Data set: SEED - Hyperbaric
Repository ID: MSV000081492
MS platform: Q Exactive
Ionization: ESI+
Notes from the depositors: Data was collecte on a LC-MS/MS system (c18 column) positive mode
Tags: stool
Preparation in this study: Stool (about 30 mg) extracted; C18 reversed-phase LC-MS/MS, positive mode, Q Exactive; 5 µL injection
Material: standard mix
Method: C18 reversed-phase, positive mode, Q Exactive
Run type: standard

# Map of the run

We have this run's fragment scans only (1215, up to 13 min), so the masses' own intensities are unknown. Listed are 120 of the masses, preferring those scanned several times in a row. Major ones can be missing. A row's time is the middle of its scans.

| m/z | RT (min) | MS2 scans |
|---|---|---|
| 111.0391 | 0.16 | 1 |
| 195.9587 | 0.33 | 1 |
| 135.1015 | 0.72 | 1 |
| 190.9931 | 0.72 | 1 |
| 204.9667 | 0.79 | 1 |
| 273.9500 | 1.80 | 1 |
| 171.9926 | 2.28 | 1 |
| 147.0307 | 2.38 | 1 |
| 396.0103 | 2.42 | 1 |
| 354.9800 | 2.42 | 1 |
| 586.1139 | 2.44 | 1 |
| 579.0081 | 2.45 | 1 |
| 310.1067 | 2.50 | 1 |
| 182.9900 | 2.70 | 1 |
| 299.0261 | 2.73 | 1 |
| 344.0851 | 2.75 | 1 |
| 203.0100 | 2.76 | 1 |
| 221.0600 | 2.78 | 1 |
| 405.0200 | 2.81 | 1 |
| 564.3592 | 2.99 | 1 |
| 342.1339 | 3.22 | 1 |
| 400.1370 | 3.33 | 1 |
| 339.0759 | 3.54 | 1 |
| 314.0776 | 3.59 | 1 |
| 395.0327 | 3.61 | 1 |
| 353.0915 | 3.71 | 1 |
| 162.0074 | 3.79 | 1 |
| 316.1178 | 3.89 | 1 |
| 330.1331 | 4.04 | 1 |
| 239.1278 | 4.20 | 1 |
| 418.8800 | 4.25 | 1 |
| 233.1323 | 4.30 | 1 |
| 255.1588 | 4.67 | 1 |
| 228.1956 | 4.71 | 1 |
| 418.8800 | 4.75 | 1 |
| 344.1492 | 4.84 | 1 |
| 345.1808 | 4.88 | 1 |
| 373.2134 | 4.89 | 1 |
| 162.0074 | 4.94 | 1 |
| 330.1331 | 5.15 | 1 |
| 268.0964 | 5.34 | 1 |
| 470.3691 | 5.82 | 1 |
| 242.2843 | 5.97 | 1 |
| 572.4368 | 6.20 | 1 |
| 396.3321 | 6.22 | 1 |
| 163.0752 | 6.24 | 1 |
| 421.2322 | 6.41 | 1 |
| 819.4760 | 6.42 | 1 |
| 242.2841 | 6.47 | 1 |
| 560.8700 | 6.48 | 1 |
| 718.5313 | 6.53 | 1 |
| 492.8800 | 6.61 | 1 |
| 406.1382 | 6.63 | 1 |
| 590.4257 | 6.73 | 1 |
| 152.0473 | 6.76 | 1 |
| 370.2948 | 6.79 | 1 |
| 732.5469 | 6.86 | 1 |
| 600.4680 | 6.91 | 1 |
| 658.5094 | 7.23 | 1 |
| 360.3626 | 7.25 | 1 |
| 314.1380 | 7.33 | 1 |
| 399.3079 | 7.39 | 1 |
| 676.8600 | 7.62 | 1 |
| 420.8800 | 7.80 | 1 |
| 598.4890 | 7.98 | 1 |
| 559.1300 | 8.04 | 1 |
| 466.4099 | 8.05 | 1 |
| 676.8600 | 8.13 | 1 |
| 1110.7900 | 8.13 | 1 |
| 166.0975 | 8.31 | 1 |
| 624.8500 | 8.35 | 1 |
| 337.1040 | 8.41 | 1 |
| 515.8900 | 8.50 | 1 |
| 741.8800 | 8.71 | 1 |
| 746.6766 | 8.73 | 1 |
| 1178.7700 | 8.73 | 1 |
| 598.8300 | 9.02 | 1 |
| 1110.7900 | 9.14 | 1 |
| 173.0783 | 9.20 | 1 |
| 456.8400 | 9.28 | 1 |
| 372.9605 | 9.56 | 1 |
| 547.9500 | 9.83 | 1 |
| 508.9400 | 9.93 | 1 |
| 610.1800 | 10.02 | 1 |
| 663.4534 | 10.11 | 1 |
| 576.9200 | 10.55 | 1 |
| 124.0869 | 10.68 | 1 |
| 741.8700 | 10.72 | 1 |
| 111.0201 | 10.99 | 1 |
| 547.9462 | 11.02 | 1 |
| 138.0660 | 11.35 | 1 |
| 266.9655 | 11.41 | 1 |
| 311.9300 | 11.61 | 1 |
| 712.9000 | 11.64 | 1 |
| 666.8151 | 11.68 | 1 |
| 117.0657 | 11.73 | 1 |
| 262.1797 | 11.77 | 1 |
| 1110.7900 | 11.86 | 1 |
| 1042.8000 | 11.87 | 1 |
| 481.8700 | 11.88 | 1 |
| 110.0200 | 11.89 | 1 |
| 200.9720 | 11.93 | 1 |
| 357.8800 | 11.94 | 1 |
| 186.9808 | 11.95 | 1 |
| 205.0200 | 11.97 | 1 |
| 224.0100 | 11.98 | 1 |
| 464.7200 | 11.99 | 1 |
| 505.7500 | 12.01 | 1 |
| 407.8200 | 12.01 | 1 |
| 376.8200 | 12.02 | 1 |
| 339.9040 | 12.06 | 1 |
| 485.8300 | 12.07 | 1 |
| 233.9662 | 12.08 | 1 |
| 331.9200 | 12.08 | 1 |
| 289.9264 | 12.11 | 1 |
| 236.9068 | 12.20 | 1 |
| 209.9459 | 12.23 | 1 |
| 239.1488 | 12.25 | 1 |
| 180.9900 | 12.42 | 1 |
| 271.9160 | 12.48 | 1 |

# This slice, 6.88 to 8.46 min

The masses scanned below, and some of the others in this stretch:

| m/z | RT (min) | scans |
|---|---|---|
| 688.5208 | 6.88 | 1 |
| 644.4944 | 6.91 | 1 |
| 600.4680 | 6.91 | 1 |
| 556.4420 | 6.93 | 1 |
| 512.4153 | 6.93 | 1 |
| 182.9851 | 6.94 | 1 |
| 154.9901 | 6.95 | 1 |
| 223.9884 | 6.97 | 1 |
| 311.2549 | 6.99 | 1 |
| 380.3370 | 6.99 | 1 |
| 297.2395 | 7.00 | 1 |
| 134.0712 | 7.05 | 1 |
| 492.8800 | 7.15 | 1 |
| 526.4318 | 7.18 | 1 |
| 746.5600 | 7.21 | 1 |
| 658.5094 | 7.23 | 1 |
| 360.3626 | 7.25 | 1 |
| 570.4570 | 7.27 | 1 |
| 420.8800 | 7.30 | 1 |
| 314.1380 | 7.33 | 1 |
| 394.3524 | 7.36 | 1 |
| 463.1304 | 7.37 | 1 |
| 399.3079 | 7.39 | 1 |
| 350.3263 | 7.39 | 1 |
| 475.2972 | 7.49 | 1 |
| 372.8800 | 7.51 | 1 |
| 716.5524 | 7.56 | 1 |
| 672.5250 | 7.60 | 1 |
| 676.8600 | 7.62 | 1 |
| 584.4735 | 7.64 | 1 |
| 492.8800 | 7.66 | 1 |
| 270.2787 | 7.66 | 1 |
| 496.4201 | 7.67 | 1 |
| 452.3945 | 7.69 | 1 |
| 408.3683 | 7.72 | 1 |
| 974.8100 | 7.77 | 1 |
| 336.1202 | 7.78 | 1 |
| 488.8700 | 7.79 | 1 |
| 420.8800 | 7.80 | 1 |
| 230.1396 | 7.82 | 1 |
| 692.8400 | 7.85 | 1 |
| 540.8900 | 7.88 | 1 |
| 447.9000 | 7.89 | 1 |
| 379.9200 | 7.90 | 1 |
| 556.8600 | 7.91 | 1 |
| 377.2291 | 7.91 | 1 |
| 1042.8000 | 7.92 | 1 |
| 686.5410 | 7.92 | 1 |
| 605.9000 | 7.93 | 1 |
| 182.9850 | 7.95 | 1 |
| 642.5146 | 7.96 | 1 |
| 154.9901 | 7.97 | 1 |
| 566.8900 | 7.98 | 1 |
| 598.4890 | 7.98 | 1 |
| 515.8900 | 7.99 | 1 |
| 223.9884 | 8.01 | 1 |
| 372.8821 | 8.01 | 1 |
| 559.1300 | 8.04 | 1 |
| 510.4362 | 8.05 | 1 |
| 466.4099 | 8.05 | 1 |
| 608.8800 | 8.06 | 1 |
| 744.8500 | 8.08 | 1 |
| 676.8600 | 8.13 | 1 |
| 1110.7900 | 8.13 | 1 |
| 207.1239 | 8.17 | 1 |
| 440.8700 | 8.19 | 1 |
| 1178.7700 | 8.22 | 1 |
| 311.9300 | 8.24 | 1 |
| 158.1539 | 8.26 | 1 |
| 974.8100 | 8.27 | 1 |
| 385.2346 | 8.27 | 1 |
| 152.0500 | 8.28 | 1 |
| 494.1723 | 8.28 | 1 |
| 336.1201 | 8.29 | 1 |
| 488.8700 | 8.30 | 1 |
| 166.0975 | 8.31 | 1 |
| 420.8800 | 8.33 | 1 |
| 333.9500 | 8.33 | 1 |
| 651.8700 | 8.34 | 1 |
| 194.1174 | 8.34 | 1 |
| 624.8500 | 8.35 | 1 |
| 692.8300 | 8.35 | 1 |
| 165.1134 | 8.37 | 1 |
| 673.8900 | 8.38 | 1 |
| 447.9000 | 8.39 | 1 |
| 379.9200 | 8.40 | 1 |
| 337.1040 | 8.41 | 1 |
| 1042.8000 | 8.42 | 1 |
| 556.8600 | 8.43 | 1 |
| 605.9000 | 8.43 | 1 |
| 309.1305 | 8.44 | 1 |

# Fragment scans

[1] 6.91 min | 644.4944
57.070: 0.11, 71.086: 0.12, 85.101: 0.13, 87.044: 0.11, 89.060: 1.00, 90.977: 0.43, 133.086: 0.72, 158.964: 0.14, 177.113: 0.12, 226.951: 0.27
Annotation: [M+NH4]+ of C32H66O11; a weak lead is CCCCCCCCCCCCOCCOCCOCCOCCOCCOCCOCCOCCOCCOCCO or something close to it. Likely class: Organooxygen compounds.
Peak assignments: 177.113 C8H17O4+; 133.086 C6H13O3+; 89.060 C4H9O2+; 87.044 C4H7O2+; 85.101 C6H13+; 71.086 C5H11+; 57.070 C4H9+

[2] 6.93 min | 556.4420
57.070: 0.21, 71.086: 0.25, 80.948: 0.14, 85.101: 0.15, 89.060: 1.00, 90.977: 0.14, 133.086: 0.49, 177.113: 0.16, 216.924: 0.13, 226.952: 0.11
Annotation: [M+NH4]+ of C28H58O9; probably Octaethylene glycol monododecyl ether, CCCCCCCCCCCCOCCOCCOCCOCCOCCOCCOCCOCCO or a near isomer. Likely class: Organooxygen compounds.
Peak assignments: 177.113 C8H17O4+; 133.086 C6H13O3+; 89.060 C4H9O2+; 85.101 C6H13+; 71.086 C5H11+; 57.070 C4H9+

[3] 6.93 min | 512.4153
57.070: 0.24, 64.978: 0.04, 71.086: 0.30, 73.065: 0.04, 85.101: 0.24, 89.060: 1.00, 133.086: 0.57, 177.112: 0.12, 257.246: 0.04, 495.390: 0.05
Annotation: [M+NH4]+ of C26H54O8; a weak lead is Dodecylheptaglycol, CCCCCCCCCCCCOCCOCCOCCOCCOCCOCCOCCO or something close to it. Likely class: Organooxygen compounds.
Peak assignments: 495.390 C26H55O8+ (NH3 lost); 177.112 C8H17O4+; 133.086 C6H13O3+; 89.060 C4H9O2+; 85.101 C6H13+; 73.065 C4H9O+; 71.086 C5H11+; 57.070 C4H9+

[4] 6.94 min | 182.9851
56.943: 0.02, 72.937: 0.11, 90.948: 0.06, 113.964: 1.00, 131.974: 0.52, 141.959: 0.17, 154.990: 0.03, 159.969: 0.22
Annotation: Likely inorganic or metal-containing ion.

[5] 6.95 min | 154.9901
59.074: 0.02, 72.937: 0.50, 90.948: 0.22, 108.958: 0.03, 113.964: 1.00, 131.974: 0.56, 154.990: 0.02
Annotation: Likely inorganic or metal-containing ion.

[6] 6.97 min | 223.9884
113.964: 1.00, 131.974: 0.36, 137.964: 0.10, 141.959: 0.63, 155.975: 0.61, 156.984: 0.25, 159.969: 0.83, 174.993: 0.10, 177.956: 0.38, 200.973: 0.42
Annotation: Likely inorganic or metal-containing ion.

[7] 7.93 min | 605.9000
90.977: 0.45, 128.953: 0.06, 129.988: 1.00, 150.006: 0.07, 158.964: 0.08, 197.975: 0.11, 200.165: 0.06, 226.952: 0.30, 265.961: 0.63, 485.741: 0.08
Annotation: Likely inorganic or metal-containing ion.

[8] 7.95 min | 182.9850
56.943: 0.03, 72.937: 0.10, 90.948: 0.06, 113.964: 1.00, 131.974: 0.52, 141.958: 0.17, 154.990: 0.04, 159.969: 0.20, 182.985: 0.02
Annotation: Likely inorganic or metal-containing ion.

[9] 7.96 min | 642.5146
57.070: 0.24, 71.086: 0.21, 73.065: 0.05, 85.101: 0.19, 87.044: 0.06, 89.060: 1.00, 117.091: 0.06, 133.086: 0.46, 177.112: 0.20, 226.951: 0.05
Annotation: [M+NH4]+ of C33H68O10; a weak lead is CCCCCCCCCCCCCCCOCCOCCOCCOCCOCCOCCOCCOCCOCCO or something close to it.
Peak assignments: 177.112 C8H17O4+; 133.086 C6H13O3+; 117.091 C6H13O2+; 89.060 C4H9O2+; 87.044 C4H7O2+; 85.101 C6H13+; 73.065 C4H9O+; 71.086 C5H11+; 57.070 C4H9+

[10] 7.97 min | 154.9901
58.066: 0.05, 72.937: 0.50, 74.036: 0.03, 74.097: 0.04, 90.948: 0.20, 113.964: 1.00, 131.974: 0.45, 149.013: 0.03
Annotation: Likely inorganic or metal-containing ion.

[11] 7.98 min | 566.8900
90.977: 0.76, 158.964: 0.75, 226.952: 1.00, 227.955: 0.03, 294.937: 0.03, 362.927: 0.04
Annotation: Likely salt cluster ion.

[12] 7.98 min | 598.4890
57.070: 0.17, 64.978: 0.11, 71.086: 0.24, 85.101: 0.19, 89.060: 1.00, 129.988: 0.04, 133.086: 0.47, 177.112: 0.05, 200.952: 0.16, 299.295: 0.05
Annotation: [M+NH4]+ of C31H64O9; a weak lead is CCCCCCCCCCCCCCCOCCOCCOCCOCCOCCOCCOCCOCCO or something close to it. Likely class: Organooxygen compounds.
Peak assignments: 299.295 C19H39O2+; 85.101 C6H13+; 71.086 C5H11+; 57.070 C4H9+

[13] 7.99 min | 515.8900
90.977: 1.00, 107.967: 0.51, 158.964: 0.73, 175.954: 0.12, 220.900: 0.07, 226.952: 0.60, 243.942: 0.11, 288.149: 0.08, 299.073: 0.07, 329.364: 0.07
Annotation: Likely inorganic or metal-containing ion.

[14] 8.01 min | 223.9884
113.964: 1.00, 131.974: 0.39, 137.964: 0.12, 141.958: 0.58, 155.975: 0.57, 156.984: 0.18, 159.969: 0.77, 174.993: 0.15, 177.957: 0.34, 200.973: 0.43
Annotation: Likely inorganic or metal-containing ion.

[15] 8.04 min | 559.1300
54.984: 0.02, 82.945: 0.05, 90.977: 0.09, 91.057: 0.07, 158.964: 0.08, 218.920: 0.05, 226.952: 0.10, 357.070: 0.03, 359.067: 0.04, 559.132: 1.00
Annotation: Unassigned.

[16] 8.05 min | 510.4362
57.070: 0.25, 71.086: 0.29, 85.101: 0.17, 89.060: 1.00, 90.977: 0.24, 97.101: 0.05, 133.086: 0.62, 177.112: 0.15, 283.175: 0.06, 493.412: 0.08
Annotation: [M+NH4]+ of C27H56O7; a weak lead is CCCCCCCCCCCCCCCOCCOCCOCCOCCOCCOCCO or something close to it. Likely class: Organooxygen compounds.
Peak assignments: 493.412 C27H57O7+ (NH3 lost); 283.175 C12H27O7+; 97.101 C7H13+; 85.101 C6H13+; 71.086 C5H11+; 57.070 C4H9+

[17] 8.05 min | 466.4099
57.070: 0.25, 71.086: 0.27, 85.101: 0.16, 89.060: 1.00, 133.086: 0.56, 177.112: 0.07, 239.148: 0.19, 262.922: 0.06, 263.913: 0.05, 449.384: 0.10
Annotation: [M+NH4]+ of C25H52O6; a weak lead is CCCCCCCCCCCCCCCOCCOCCOCCOCCOCCO or something close to it. Likely class: Organooxygen compounds.
Peak assignments: 449.384 C25H53O6+ (NH3 lost); 239.148 C10H23O6+; 85.101 C6H13+; 71.086 C5H11+; 57.070 C4H9+

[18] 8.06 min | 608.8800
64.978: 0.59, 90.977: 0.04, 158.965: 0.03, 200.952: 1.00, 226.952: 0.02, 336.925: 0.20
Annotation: Likely inorganic or metal-containing ion.

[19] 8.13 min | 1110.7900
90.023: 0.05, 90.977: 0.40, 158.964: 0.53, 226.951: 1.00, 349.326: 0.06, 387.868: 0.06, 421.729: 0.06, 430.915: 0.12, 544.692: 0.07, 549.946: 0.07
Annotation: Likely salt cluster ion.

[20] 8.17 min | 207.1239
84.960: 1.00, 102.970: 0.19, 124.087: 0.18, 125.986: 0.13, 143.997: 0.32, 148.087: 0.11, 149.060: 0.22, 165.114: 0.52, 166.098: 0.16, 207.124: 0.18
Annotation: Ion formula C10H15N4O+; adduct and structure open. A better scan would help confirm this. Some main peaks are unassigned, so the spectrum may be mixed.

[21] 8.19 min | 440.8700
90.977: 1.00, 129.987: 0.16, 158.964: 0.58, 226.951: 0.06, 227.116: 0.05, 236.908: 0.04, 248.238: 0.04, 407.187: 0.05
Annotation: Likely inorganic or metal-containing ion.

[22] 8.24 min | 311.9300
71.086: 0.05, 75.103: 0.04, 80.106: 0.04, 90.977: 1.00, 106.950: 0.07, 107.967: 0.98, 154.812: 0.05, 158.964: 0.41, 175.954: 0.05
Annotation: Likely inorganic or metal-containing ion.

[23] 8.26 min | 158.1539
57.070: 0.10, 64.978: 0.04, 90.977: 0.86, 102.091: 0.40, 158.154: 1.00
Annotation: Ion C9H20NO+, likely [M+H]+ of C9H19NO; structure open.

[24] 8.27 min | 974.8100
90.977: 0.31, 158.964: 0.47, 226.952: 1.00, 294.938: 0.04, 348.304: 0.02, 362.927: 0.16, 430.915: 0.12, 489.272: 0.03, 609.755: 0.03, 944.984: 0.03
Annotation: Likely salt cluster ion.

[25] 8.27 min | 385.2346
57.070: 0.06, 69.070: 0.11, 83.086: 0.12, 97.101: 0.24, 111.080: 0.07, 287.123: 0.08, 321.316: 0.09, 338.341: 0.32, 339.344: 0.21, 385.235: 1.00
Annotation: Tentative composition C22H34NaO4+. This spectrum alone may not be enough to confirm it.

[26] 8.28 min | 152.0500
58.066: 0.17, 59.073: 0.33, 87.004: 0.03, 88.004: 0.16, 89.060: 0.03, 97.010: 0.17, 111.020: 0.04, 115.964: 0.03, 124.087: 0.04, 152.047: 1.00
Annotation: Unknown.

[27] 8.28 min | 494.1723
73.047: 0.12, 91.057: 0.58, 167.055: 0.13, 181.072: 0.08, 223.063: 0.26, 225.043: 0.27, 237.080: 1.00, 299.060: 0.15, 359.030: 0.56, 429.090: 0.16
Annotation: Likely siloxane background ion.

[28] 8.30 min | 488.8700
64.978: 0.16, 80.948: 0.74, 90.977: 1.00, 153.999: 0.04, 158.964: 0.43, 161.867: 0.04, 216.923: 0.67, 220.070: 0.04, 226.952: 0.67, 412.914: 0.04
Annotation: Likely inorganic or metal-containing ion.

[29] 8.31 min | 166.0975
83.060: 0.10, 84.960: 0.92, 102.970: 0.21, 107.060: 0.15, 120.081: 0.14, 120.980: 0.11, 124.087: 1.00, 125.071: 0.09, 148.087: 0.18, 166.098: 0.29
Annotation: Tentative composition C8H12N3O+.

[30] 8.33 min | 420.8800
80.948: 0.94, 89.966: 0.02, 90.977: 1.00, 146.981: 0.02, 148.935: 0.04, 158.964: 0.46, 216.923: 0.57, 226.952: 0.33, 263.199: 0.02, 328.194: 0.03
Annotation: Likely inorganic or metal-containing ion.

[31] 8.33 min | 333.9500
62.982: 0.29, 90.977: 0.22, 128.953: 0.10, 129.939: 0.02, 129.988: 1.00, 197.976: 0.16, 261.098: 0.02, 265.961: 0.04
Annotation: Likely inorganic or metal-containing ion.

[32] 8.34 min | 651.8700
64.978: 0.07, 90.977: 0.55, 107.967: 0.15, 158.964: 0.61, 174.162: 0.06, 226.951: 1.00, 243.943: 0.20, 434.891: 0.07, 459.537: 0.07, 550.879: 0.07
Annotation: Likely inorganic or metal-containing ion.

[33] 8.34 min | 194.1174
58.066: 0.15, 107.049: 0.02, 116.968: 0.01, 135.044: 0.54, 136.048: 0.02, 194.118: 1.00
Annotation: Tentatively (4-carboxyphenyl)methyl-trimethylazanium, C[N+](C)(C)Cc1ccc(C(=O)O)cc1 (C11H16NO2, [M]+).
Possible structures for C11H16NO2 [M]+ (probability): (4-carboxyphenyl)methyl-trimethylazanium, C[N+](C)(C)Cc1ccc(C(=O)O)cc1 (58%); (3-carboxyphenyl)methyl-trimethylazanium, C[N+](C)(C)Cc1cccc(C(=O)O)c1 (6%); other (36%)
Peak assignments: 194.118 precursor; 135.044 C8H7O2+ (C3H9N lost); 107.049 C7H7O+ (C4H9NO lost); 58.066 C3H8N+

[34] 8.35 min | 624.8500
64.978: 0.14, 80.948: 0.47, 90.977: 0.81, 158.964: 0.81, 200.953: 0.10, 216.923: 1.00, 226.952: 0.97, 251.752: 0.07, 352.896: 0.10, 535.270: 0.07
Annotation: Likely inorganic or metal-containing ion.

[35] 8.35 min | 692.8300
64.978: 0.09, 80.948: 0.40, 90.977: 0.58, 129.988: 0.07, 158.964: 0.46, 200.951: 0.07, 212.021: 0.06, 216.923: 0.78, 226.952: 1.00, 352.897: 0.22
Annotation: Likely inorganic or metal-containing ion.

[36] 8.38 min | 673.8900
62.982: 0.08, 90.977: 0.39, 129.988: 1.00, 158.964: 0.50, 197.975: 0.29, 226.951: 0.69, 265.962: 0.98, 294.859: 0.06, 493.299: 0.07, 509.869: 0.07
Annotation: Likely inorganic or metal-containing ion.

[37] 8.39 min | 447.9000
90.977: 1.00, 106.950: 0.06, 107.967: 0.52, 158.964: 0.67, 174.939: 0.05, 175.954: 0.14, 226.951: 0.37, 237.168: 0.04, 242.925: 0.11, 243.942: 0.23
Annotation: Likely inorganic or metal-containing ion.

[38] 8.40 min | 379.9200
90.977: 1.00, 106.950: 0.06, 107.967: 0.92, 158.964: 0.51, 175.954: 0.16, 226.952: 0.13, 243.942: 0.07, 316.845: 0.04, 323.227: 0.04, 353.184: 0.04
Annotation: Likely inorganic or metal-containing ion.

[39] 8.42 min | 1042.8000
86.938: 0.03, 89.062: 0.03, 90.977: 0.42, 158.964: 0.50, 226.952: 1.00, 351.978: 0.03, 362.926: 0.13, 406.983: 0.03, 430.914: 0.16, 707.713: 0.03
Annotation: Likely salt cluster ion.

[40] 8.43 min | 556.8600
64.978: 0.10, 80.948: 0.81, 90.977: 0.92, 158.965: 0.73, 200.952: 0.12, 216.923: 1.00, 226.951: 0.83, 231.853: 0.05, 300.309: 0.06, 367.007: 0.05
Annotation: Likely inorganic or metal-containing ion.

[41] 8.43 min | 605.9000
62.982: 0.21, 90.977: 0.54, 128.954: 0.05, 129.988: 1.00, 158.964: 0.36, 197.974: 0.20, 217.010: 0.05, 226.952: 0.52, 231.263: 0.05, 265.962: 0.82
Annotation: Likely inorganic or metal-containing ion.

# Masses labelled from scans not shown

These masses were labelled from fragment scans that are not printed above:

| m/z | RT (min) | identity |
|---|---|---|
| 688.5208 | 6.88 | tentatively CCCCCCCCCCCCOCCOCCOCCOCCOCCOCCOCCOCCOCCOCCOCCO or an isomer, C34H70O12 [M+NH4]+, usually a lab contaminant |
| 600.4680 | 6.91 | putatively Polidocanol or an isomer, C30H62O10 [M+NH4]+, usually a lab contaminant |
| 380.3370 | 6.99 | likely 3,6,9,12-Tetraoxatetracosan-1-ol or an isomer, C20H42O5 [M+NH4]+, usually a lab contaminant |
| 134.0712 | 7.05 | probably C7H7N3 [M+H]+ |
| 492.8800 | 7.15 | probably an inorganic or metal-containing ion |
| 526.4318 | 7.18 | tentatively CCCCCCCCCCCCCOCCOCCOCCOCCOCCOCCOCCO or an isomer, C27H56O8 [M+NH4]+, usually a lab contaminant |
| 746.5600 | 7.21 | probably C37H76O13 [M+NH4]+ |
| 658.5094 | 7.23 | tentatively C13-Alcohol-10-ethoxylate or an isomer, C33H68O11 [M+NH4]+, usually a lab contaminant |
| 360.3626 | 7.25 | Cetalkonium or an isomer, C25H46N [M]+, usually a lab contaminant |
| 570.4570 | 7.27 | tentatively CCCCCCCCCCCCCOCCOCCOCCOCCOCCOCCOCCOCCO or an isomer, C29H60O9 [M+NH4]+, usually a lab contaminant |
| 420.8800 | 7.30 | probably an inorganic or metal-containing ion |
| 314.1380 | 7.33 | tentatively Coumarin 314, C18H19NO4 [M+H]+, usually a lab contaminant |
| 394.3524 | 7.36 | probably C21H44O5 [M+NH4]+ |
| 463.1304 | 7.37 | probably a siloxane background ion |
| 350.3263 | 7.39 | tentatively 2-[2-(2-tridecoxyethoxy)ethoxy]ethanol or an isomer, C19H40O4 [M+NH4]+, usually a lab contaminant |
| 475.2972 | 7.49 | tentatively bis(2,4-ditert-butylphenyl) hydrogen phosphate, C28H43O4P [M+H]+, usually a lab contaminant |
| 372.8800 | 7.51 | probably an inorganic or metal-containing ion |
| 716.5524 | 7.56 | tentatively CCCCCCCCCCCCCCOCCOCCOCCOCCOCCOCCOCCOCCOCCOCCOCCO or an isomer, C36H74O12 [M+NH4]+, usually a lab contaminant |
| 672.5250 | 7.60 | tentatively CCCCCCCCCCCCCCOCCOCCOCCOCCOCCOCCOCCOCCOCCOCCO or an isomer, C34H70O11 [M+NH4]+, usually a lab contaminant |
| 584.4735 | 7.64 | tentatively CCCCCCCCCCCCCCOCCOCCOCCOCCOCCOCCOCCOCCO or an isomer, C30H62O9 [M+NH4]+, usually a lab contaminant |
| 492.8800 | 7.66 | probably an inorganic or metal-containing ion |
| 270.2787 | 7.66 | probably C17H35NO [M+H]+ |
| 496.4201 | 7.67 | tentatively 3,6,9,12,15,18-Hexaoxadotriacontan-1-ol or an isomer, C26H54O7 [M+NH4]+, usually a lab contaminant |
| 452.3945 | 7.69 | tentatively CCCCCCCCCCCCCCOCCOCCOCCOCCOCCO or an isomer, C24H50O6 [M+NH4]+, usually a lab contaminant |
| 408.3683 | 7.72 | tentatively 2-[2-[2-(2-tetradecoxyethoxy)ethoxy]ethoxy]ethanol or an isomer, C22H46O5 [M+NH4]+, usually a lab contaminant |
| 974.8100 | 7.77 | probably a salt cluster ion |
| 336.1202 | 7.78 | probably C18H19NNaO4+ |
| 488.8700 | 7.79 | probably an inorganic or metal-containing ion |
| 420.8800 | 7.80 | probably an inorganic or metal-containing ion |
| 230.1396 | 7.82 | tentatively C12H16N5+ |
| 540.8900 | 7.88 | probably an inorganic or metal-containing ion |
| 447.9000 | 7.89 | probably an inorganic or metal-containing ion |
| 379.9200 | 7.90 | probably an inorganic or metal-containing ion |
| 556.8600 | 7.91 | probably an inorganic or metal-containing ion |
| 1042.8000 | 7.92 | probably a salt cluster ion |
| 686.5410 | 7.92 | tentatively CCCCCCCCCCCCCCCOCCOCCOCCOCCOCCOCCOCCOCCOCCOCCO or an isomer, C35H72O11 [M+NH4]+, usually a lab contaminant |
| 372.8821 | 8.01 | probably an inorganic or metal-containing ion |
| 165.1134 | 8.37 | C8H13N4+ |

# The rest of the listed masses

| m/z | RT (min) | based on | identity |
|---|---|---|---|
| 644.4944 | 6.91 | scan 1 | tentatively CCCCCCCCCCCCOCCOCCOCCOCCOCCOCCOCCOCCOCCOCCO or an isomer, C32H66O11 [M+NH4]+, usually a lab contaminant |
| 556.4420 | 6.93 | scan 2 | likely Octaethylene glycol monododecyl ether or an isomer, C28H58O9 [M+NH4]+, usually a lab contaminant |
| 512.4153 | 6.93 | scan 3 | tentatively Dodecylheptaglycol or an isomer, C26H54O8 [M+NH4]+, usually a lab contaminant |
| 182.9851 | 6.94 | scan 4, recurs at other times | probably an inorganic or metal-containing ion (perhaps background, or a peak's tail) |
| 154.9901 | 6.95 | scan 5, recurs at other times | probably an inorganic or metal-containing ion (perhaps background, or a peak's tail) |
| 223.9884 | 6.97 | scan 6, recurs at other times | probably an inorganic or metal-containing ion (perhaps background, or a peak's tail) |
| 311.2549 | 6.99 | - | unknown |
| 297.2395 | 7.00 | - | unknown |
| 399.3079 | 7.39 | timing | probably [M+Na]+ of the molecule that gives 394.3524 (C21H44O5) |
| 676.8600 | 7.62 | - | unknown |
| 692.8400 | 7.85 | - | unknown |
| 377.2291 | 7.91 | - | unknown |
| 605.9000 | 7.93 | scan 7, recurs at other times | probably an inorganic or metal-containing ion (perhaps background, or a peak's tail) |
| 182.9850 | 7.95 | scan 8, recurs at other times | probably an inorganic or metal-containing ion (perhaps background, or a peak's tail) |
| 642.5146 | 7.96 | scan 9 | tentatively CCCCCCCCCCCCCCCOCCOCCOCCOCCOCCOCCOCCOCCOCCO or an isomer, C33H68O10 [M+NH4]+, usually a lab contaminant |
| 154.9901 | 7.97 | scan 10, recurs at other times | probably an inorganic or metal-containing ion (perhaps background, or a peak's tail) |
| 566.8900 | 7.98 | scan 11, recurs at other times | probably a salt cluster ion (perhaps background, or a peak's tail) |
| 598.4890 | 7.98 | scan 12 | tentatively CCCCCCCCCCCCCCCOCCOCCOCCOCCOCCOCCOCCOCCO or an isomer, C31H64O9 [M+NH4]+, usually a lab contaminant |
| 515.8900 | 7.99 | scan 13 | probably an inorganic or metal-containing ion |
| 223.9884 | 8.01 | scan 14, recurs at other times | probably an inorganic or metal-containing ion (perhaps background, or a peak's tail) |
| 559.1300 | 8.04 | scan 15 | unknown |
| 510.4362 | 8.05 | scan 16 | tentatively CCCCCCCCCCCCCCCOCCOCCOCCOCCOCCOCCO or an isomer, C27H56O7 [M+NH4]+, usually a lab contaminant |
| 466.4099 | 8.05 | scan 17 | tentatively CCCCCCCCCCCCCCCOCCOCCOCCOCCOCCO or an isomer, C25H52O6 [M+NH4]+, usually a lab contaminant |
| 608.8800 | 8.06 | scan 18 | probably an inorganic or metal-containing ion |
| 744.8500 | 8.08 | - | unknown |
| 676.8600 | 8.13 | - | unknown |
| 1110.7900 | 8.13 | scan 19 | probably a salt cluster ion |
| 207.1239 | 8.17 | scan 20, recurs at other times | probably C10H15N4O+ (the spectrum may be mixed) (perhaps background, or a peak's tail) |
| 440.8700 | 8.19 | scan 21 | probably an inorganic or metal-containing ion |
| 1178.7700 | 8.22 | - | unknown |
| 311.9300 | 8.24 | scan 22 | probably an inorganic or metal-containing ion |
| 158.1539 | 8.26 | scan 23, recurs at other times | probably C9H19NO [M+H]+ (perhaps background, or a peak's tail) |
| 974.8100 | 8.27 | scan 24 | probably a salt cluster ion |
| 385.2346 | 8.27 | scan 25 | tentatively C22H34NaO4+ |
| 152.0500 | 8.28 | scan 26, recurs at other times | unknown (perhaps background, or a peak's tail) |
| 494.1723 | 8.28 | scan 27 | probably a siloxane background ion |
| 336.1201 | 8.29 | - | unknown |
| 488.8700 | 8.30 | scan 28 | probably an inorganic or metal-containing ion |
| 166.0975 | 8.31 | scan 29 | tentatively C8H12N3O+ |
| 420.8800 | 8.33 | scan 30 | probably an inorganic or metal-containing ion |
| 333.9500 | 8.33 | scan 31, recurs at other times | probably an inorganic or metal-containing ion (perhaps background, or a peak's tail) |
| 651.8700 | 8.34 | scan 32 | probably an inorganic or metal-containing ion |
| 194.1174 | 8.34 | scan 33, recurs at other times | tentatively (4-carboxyphenyl)methyl-trimethylazanium, C11H16NO2 [M]+, usually a lab contaminant (perhaps background, or a peak's tail) |
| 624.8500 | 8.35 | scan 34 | probably an inorganic or metal-containing ion |
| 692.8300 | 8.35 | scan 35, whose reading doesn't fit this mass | unknown |
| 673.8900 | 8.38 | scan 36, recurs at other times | probably an inorganic or metal-containing ion (perhaps background, or a peak's tail) |
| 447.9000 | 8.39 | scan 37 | probably an inorganic or metal-containing ion |
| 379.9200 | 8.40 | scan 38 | probably an inorganic or metal-containing ion |
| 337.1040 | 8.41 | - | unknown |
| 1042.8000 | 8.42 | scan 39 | probably a salt cluster ion |
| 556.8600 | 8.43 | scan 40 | probably an inorganic or metal-containing ion |
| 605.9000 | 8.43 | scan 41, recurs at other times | probably an inorganic or metal-containing ion (perhaps background, or a peak's tail) |
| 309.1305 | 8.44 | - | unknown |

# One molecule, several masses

- At 7.36 min, 2 masses probably come from one molecule, C21H44O5: 394.3524 [M+NH4]+ and 399.3079 [M+Na]+.